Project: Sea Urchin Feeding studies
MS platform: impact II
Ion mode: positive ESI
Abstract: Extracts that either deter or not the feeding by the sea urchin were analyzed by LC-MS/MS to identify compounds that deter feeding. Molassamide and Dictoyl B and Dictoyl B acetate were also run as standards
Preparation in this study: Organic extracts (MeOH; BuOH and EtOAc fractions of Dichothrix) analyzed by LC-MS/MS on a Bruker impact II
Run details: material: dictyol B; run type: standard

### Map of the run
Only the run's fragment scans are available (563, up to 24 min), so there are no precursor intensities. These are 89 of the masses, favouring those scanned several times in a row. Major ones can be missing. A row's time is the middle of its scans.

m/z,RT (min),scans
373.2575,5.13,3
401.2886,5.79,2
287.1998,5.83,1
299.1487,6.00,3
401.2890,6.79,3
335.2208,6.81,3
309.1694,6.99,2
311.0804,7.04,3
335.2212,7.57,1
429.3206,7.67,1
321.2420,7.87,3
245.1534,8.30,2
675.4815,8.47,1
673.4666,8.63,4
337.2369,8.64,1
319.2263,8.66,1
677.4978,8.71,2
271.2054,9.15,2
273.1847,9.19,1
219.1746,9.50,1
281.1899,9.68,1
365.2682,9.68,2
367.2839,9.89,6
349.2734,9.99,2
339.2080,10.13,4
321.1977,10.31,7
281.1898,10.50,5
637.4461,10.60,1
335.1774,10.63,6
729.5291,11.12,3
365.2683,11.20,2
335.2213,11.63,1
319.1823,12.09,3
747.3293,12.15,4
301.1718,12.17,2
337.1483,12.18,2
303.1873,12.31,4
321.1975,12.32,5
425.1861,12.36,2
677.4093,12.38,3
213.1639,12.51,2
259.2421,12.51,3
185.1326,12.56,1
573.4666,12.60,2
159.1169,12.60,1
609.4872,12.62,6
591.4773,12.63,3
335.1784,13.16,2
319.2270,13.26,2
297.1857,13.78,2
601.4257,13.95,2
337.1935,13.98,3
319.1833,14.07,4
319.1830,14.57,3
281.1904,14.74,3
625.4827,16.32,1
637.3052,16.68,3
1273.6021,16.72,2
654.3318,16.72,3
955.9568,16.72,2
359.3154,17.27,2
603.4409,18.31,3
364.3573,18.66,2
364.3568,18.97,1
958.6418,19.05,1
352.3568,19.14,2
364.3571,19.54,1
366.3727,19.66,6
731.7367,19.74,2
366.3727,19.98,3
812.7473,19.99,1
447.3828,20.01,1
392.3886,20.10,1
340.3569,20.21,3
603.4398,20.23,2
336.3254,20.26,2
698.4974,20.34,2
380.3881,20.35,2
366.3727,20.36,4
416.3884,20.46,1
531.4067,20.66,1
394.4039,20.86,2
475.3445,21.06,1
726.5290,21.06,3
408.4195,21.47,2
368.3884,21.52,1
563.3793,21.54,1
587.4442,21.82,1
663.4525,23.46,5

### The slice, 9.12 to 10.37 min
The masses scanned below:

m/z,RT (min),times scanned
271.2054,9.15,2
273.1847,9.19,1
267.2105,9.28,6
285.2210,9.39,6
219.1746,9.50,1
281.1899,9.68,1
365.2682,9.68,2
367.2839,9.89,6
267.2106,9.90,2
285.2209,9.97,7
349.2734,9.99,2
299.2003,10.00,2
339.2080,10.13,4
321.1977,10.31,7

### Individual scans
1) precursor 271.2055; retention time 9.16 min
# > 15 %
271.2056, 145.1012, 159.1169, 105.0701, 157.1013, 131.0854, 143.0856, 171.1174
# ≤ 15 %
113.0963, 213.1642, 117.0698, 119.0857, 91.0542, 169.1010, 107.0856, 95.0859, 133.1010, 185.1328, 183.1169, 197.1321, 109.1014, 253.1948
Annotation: Ion formula C19H27O+; adduct and structure open. (p = 1.00).
Peak assignments: 91.0542 C7H7+; 95.0859 C7H11+; 105.0701 C8H9+; 107.0856 C8H11+; 109.1014 C8H13+; 113.0963 C7H13O+; 117.0698 C9H9+; 119.0857 C9H11+; 213.1642 C16H21+ loss of C3H6O; 253.1948 C19H25+ loss of H2O; 271.2056 C19H27O+ precursor
Chance of each structure for C19H26O [M+H]+: CC(=O)C1(C)CCCC2(C)c3cc(C)ccc3CCC12 (0.10); CC12CCC3C(=CC=C4CCCCC43C)C1CCC2=O (0.03); something else (0.87)

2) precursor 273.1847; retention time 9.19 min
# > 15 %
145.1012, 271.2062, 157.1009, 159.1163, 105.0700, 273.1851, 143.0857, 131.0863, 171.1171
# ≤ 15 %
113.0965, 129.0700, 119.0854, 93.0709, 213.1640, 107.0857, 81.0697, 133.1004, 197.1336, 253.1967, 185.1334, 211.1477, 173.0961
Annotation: Ion formula C18H25O2+; adduct and structure open. (p = 0.96).
Peak assignments: 81.0697 C6H9+; 93.0709 C7H9+; 105.0700 C8H9+; 107.0857 C8H11+; 113.0965 C7H13O+; 119.0854 C9H11+; 129.0700 C10H9+; 173.0961 C12H13O+; 213.1640 C16H21+ loss of C2H4O2; 273.1851 C18H25O2+ precursor
Chance of each structure for C18H26O3 [M+H-H2O]+: CC1C=CC2=CCCCC2C1CCC1CC(O)CC(=O)O1 (0.11); something else (0.89)

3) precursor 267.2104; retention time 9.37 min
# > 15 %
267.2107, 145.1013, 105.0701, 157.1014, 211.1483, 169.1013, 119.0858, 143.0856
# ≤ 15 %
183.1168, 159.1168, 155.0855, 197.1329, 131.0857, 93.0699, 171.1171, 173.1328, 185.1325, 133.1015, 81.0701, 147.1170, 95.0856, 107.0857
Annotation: Ion formula C20H27+; adduct and structure open. (p = 1.00).
Peak assignments: 81.0701 C6H9+; 93.0699 C7H9+; 95.0856 C7H11+; 105.0701 C8H9+; 107.0857 C8H11+; 119.0858 C9H11+; 267.2107 C20H27+ precursor

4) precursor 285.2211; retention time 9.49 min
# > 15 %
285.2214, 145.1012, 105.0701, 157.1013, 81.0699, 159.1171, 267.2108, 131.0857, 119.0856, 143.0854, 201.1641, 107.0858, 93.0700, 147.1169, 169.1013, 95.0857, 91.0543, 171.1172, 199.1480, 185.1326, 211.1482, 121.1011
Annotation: Ion formula C20H29O+; adduct and structure open. (p = 1.00).
Peak assignments: 81.0699 C6H9+; 91.0543 C7H7+; 93.0700 C7H9+; 95.0857 C7H11+; 105.0701 C8H9+; 107.0858 C8H11+; 119.0856 C9H11+; 201.1641 C15H21+ loss of C5H8O; 267.2108 C20H27+ loss of H2O; 285.2214 C20H29O+ precursor

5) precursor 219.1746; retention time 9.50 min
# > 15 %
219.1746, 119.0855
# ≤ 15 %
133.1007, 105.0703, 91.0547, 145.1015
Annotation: C15H23O+; most likely C15H22O as [M+H]+. No structure assigned. (p = 0.85).
Peak assignments: 91.0547 C7H7+; 105.0703 C8H9+; 119.0855 C9H11+; 219.1746 C15H23O+ precursor

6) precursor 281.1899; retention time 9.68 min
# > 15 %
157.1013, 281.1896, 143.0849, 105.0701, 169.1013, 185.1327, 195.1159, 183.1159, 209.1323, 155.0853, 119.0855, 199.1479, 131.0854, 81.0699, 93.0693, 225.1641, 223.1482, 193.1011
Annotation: Ion formula C20H25O+; adduct and structure open. (p = 1.00).
Peak assignments: 81.0699 C6H9+; 93.0693 C7H9+; 105.0701 C8H9+; 119.0855 C9H11+; 193.1011 C15H13+ loss of C5H12O; 195.1159 C15H15+ loss of C5H10O; 209.1323 C16H17+ loss of C4H8O; 223.1482 C17H19+ loss of C3H6O; 225.1641 C17H21+ loss of C3H4O; 281.1896 C20H25O+ precursor

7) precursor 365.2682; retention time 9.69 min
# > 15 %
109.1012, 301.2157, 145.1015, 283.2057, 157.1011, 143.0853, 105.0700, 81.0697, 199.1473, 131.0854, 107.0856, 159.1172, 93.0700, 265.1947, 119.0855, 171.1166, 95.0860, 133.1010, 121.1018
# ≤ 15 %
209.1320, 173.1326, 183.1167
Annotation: Ion formula C22H37O4+; adduct and structure open. (p = 0.99).
Peak assignments: 81.0697 C6H9+; 93.0700 C7H9+; 95.0860 C7H11+; 105.0700 C8H9+; 107.0856 C8H11+; 109.1012 C8H13+; 119.0855 C9H11+; 265.1947 C20H25+; 283.2057 C20H27O+; 301.2157 C20H29O2+

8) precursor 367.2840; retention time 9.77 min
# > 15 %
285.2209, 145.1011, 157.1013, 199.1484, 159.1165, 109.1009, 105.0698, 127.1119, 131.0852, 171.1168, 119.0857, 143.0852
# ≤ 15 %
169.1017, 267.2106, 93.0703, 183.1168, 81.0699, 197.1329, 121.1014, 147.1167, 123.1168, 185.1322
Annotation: Ion formula C22H39O4+; adduct and structure open. (p = 0.95).
Peak assignments: 81.0699 C6H9+; 93.0703 C7H9+; 105.0698 C8H9+; 109.1009 C8H13+; 119.0857 C9H11+; 123.1168 C9H15+; 127.1119 C8H15O+; 267.2106 C20H27+; 285.2209 C20H29O+

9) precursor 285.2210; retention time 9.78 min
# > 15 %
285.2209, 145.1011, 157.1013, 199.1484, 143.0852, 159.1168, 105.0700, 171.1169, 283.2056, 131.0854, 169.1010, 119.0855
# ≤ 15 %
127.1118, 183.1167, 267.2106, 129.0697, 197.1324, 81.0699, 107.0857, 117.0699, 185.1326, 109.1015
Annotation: Ion formula C20H29O+; adduct and structure open. (p = 1.00).
Peak assignments: 81.0699 C6H9+; 105.0700 C8H9+; 107.0857 C8H11+; 109.1015 C8H13+; 117.0699 C9H9+; 119.0855 C9H11+; 127.1118 C8H15O+; 129.0697 C10H9+; 267.2106 C20H27+ loss of H2O; 285.2209 C20H29O+ precursor

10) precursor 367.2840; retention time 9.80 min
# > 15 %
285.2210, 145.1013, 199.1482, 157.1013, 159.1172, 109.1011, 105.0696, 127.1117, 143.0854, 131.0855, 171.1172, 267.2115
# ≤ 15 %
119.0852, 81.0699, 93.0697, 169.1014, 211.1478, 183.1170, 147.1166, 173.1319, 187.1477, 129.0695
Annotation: Ion formula C22H39O4+; adduct and structure open. (p = 0.95).
Peak assignments: 81.0699 C6H9+; 93.0697 C7H9+; 105.0696 C8H9+; 109.1011 C8H13+; 119.0852 C9H11+; 127.1117 C8H15O+; 129.0695 C10H9+; 267.2115 C20H27+; 285.2210 C20H29O+

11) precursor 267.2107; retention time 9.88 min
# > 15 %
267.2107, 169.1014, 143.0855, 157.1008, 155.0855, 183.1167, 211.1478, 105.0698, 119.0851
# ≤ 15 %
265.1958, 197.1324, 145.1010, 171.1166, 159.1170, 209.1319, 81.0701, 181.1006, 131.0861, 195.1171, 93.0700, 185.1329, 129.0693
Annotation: Ion formula C20H27+; adduct and structure open. (p = 1.00).
Peak assignments: 81.0701 C6H9+; 93.0700 C7H9+; 105.0698 C8H9+; 119.0851 C9H11+; 129.0693 C10H9+; 181.1006 C14H13+ loss of C6H14; 195.1171 C15H15+ loss of C5H12; 209.1319 C16H17+ loss of C4H10; 267.2107 C20H27+ precursor

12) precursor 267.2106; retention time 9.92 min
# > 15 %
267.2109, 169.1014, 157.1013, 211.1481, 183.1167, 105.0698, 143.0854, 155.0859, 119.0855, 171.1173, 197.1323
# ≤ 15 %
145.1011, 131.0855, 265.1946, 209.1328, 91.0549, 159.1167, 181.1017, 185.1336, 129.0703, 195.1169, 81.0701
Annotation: Ion formula C20H27+; adduct and structure open. (p = 1.00).
Peak assignments: 81.0701 C6H9+; 91.0549 C7H7+; 105.0698 C8H9+; 119.0855 C9H11+; 129.0703 C10H9+; 181.1017 C14H13+ loss of C6H14; 195.1169 C15H15+ loss of C5H12; 209.1328 C16H17+ loss of C4H10; 267.2109 C20H27+ precursor

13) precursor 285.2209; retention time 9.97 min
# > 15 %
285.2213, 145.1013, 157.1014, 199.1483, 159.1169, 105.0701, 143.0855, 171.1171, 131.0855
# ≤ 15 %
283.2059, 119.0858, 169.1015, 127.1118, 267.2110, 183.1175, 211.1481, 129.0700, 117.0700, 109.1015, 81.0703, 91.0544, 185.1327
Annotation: Ion formula C20H29O+; adduct and structure open. (p = 1.00).
Peak assignments: 81.0703 C6H9+; 91.0544 C7H7+; 105.0701 C8H9+; 109.1015 C8H13+; 117.0700 C9H9+; 119.0858 C9H11+; 127.1118 C8H15O+; 129.0700 C10H9+; 267.2110 C20H27+ loss of H2O; 285.2213 C20H29O+ precursor

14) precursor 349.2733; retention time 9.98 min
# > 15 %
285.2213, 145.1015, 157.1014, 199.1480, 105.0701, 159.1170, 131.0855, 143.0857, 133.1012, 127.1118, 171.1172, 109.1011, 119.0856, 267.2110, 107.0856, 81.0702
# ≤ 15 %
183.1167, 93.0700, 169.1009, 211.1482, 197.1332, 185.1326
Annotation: Ion formula probably C22H37O3+. (p = 0.80).
Peak assignments: 81.0702 C6H9+; 93.0700 C7H9+; 105.0701 C8H9+; 107.0856 C8H11+; 109.1011 C8H13+; 119.0856 C9H11+; 127.1118 C8H15O+; 267.2110 C20H27+; 285.2213 C20H29O+

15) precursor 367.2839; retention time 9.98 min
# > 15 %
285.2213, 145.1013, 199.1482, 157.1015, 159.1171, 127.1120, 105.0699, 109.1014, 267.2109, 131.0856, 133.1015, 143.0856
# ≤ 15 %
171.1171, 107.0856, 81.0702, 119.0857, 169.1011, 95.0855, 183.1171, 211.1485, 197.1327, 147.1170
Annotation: Ion formula C22H39O4+; adduct and structure open. (p = 0.95).
Peak assignments: 81.0702 C6H9+; 95.0855 C7H11+; 105.0699 C8H9+; 107.0856 C8H11+; 109.1014 C8H13+; 119.0857 C9H11+; 127.1120 C8H15O+; 267.2109 C20H27+; 285.2213 C20H29O+

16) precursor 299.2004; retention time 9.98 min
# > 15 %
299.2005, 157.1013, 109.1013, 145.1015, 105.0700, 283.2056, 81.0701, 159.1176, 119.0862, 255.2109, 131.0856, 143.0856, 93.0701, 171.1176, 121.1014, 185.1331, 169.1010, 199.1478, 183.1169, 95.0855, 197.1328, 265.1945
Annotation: Ion formula C20H27O2+; adduct and structure open. (p = 0.99).
Peak assignments: 81.0701 C6H9+; 93.0701 C7H9+; 95.0855 C7H11+; 105.0700 C8H9+; 109.1013 C8H13+; 119.0862 C9H11+; 255.2109 C19H27+ loss of CO2; 299.2005 C20H27O2+ precursor

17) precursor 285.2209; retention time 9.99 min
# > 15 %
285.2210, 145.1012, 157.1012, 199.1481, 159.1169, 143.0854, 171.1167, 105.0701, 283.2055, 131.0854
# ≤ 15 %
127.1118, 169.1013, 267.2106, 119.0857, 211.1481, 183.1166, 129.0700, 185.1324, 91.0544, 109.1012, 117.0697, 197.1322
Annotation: Ion formula C20H29O+; adduct and structure open. (p = 1.00).
Peak assignments: 91.0544 C7H7+; 105.0701 C8H9+; 109.1012 C8H13+; 117.0697 C9H9+; 119.0857 C9H11+; 127.1118 C8H15O+; 129.0700 C10H9+; 267.2106 C20H27+ loss of H2O; 285.2210 C20H29O+ precursor

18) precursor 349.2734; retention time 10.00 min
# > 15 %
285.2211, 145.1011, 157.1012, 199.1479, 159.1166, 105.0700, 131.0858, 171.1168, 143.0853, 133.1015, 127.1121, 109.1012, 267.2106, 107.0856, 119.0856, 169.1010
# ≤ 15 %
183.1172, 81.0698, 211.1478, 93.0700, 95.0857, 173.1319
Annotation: Ion formula probably C22H37O3+. (p = 0.80).
Peak assignments: 81.0698 C6H9+; 93.0700 C7H9+; 95.0857 C7H11+; 105.0700 C8H9+; 107.0856 C8H11+; 109.1012 C8H13+; 119.0856 C9H11+; 127.1121 C8H15O+; 267.2106 C20H27+; 285.2211 C20H29O+

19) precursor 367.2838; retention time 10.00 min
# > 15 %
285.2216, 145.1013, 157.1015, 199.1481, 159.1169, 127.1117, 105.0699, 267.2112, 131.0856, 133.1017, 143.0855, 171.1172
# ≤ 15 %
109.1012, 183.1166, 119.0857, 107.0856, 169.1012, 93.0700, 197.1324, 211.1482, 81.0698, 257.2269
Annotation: Ion formula C22H39O4+; adduct and structure open. (p = 0.95).
Peak assignments: 81.0698 C6H9+; 93.0700 C7H9+; 105.0699 C8H9+; 107.0856 C8H11+; 109.1012 C8H13+; 119.0857 C9H11+; 127.1117 C8H15O+; 257.2269 C19H29+; 267.2112 C20H27+; 285.2216 C20H29O+

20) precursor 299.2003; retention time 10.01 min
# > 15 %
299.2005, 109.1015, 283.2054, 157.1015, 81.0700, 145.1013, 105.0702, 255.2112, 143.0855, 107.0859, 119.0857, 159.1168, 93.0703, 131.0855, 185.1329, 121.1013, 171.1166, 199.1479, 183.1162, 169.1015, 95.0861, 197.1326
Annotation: Ion formula C20H27O2+; adduct and structure open. (p = 0.99).
Peak assignments: 81.0700 C6H9+; 93.0703 C7H9+; 95.0861 C7H11+; 105.0702 C8H9+; 107.0859 C8H11+; 109.1015 C8H13+; 119.0857 C9H11+; 255.2112 C19H27+ loss of CO2; 299.2005 C20H27O2+ precursor

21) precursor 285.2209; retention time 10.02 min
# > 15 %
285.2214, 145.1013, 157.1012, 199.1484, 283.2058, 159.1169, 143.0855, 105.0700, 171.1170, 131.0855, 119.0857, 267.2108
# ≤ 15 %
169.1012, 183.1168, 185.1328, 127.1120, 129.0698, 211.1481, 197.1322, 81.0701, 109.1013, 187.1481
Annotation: Ion formula C20H29O+; adduct and structure open. (p = 1.00).
Peak assignments: 81.0701 C6H9+; 105.0700 C8H9+; 109.1013 C8H13+; 119.0857 C9H11+; 127.1120 C8H15O+; 129.0698 C10H9+; 267.2108 C20H27+ loss of H2O; 285.2214 C20H29O+ precursor

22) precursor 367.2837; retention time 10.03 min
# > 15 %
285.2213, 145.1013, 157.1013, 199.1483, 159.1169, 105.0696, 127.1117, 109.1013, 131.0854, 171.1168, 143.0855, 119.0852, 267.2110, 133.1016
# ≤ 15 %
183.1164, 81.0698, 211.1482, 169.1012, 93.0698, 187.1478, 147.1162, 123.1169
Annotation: Ion formula C22H39O4+; adduct and structure open. (p = 0.95).
Peak assignments: 81.0698 C6H9+; 93.0698 C7H9+; 105.0696 C8H9+; 109.1013 C8H13+; 119.0852 C9H11+; 123.1169 C9H15+; 127.1117 C8H15O+; 267.2110 C20H27+; 285.2213 C20H29O+

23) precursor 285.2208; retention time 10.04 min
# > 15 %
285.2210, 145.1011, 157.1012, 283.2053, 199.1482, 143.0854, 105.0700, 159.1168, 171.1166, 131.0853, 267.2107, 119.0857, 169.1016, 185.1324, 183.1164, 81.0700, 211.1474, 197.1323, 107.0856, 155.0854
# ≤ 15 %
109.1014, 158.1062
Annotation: Ion formula C20H29O+; adduct and structure open. (p = 1.00).
Peak assignments: 81.0700 C6H9+; 105.0700 C8H9+; 107.0856 C8H11+; 109.1014 C8H13+; 119.0857 C9H11+; 267.2107 C20H27+ loss of H2O; 285.2210 C20H29O+ precursor

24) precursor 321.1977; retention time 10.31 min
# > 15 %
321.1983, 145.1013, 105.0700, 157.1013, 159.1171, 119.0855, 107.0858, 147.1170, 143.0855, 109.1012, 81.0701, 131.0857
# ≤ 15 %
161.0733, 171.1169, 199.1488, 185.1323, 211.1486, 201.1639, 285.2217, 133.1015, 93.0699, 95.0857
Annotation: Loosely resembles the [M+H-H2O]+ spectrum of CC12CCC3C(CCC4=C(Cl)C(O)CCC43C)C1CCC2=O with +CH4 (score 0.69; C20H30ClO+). Formula candidates: C20H30ClO+ 0.16. Mass differences fit HCl to 285.2217. By mass alone: 119.0855 C9H11+, 109.1012 C8H13+, 107.0858 C8H11+, 105.0700 C8H9+, 95.0857 C7H11+, 93.0699 C7H9+, 81.0701 C6H9+.

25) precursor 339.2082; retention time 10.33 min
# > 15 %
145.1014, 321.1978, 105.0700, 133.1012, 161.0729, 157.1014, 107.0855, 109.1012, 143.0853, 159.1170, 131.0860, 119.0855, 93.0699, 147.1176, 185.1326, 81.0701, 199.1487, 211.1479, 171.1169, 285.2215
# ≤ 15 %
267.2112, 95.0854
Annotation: Formula candidates: C19H32O3P+ 0.29; C20H32ClO2+ 0.15. Mass differences fit H2O to 321.1978. By mass alone: 119.0855 C9H11+, 109.1012 C8H13+, 107.0855 C8H11+, 105.0700 C8H9+, 95.0854 C7H11+, 93.0699 C7H9+, 81.0701 C6H9+.

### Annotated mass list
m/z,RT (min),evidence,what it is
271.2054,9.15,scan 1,C19H27O+
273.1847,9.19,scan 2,C18H25O2+
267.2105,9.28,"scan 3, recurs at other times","C20H27+ (perhaps background, or a peak's tail)"
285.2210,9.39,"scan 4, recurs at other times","C20H29O+ (perhaps background, or a peak's tail)"
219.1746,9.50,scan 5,probably C15H22O [M+H]+
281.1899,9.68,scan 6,C20H25O+
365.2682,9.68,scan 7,C22H37O4+
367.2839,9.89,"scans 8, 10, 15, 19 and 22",C22H39O4+
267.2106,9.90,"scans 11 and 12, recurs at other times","C20H27+ (perhaps background, or a peak's tail)"
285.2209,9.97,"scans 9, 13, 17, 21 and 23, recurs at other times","C20H29O+ (perhaps background, or a peak's tail)"
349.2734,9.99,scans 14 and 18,tentatively C22H37O3+
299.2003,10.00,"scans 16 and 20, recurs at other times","C20H27O2+ (perhaps background, or a peak's tail)"
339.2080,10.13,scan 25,unassigned
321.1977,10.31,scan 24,unassigned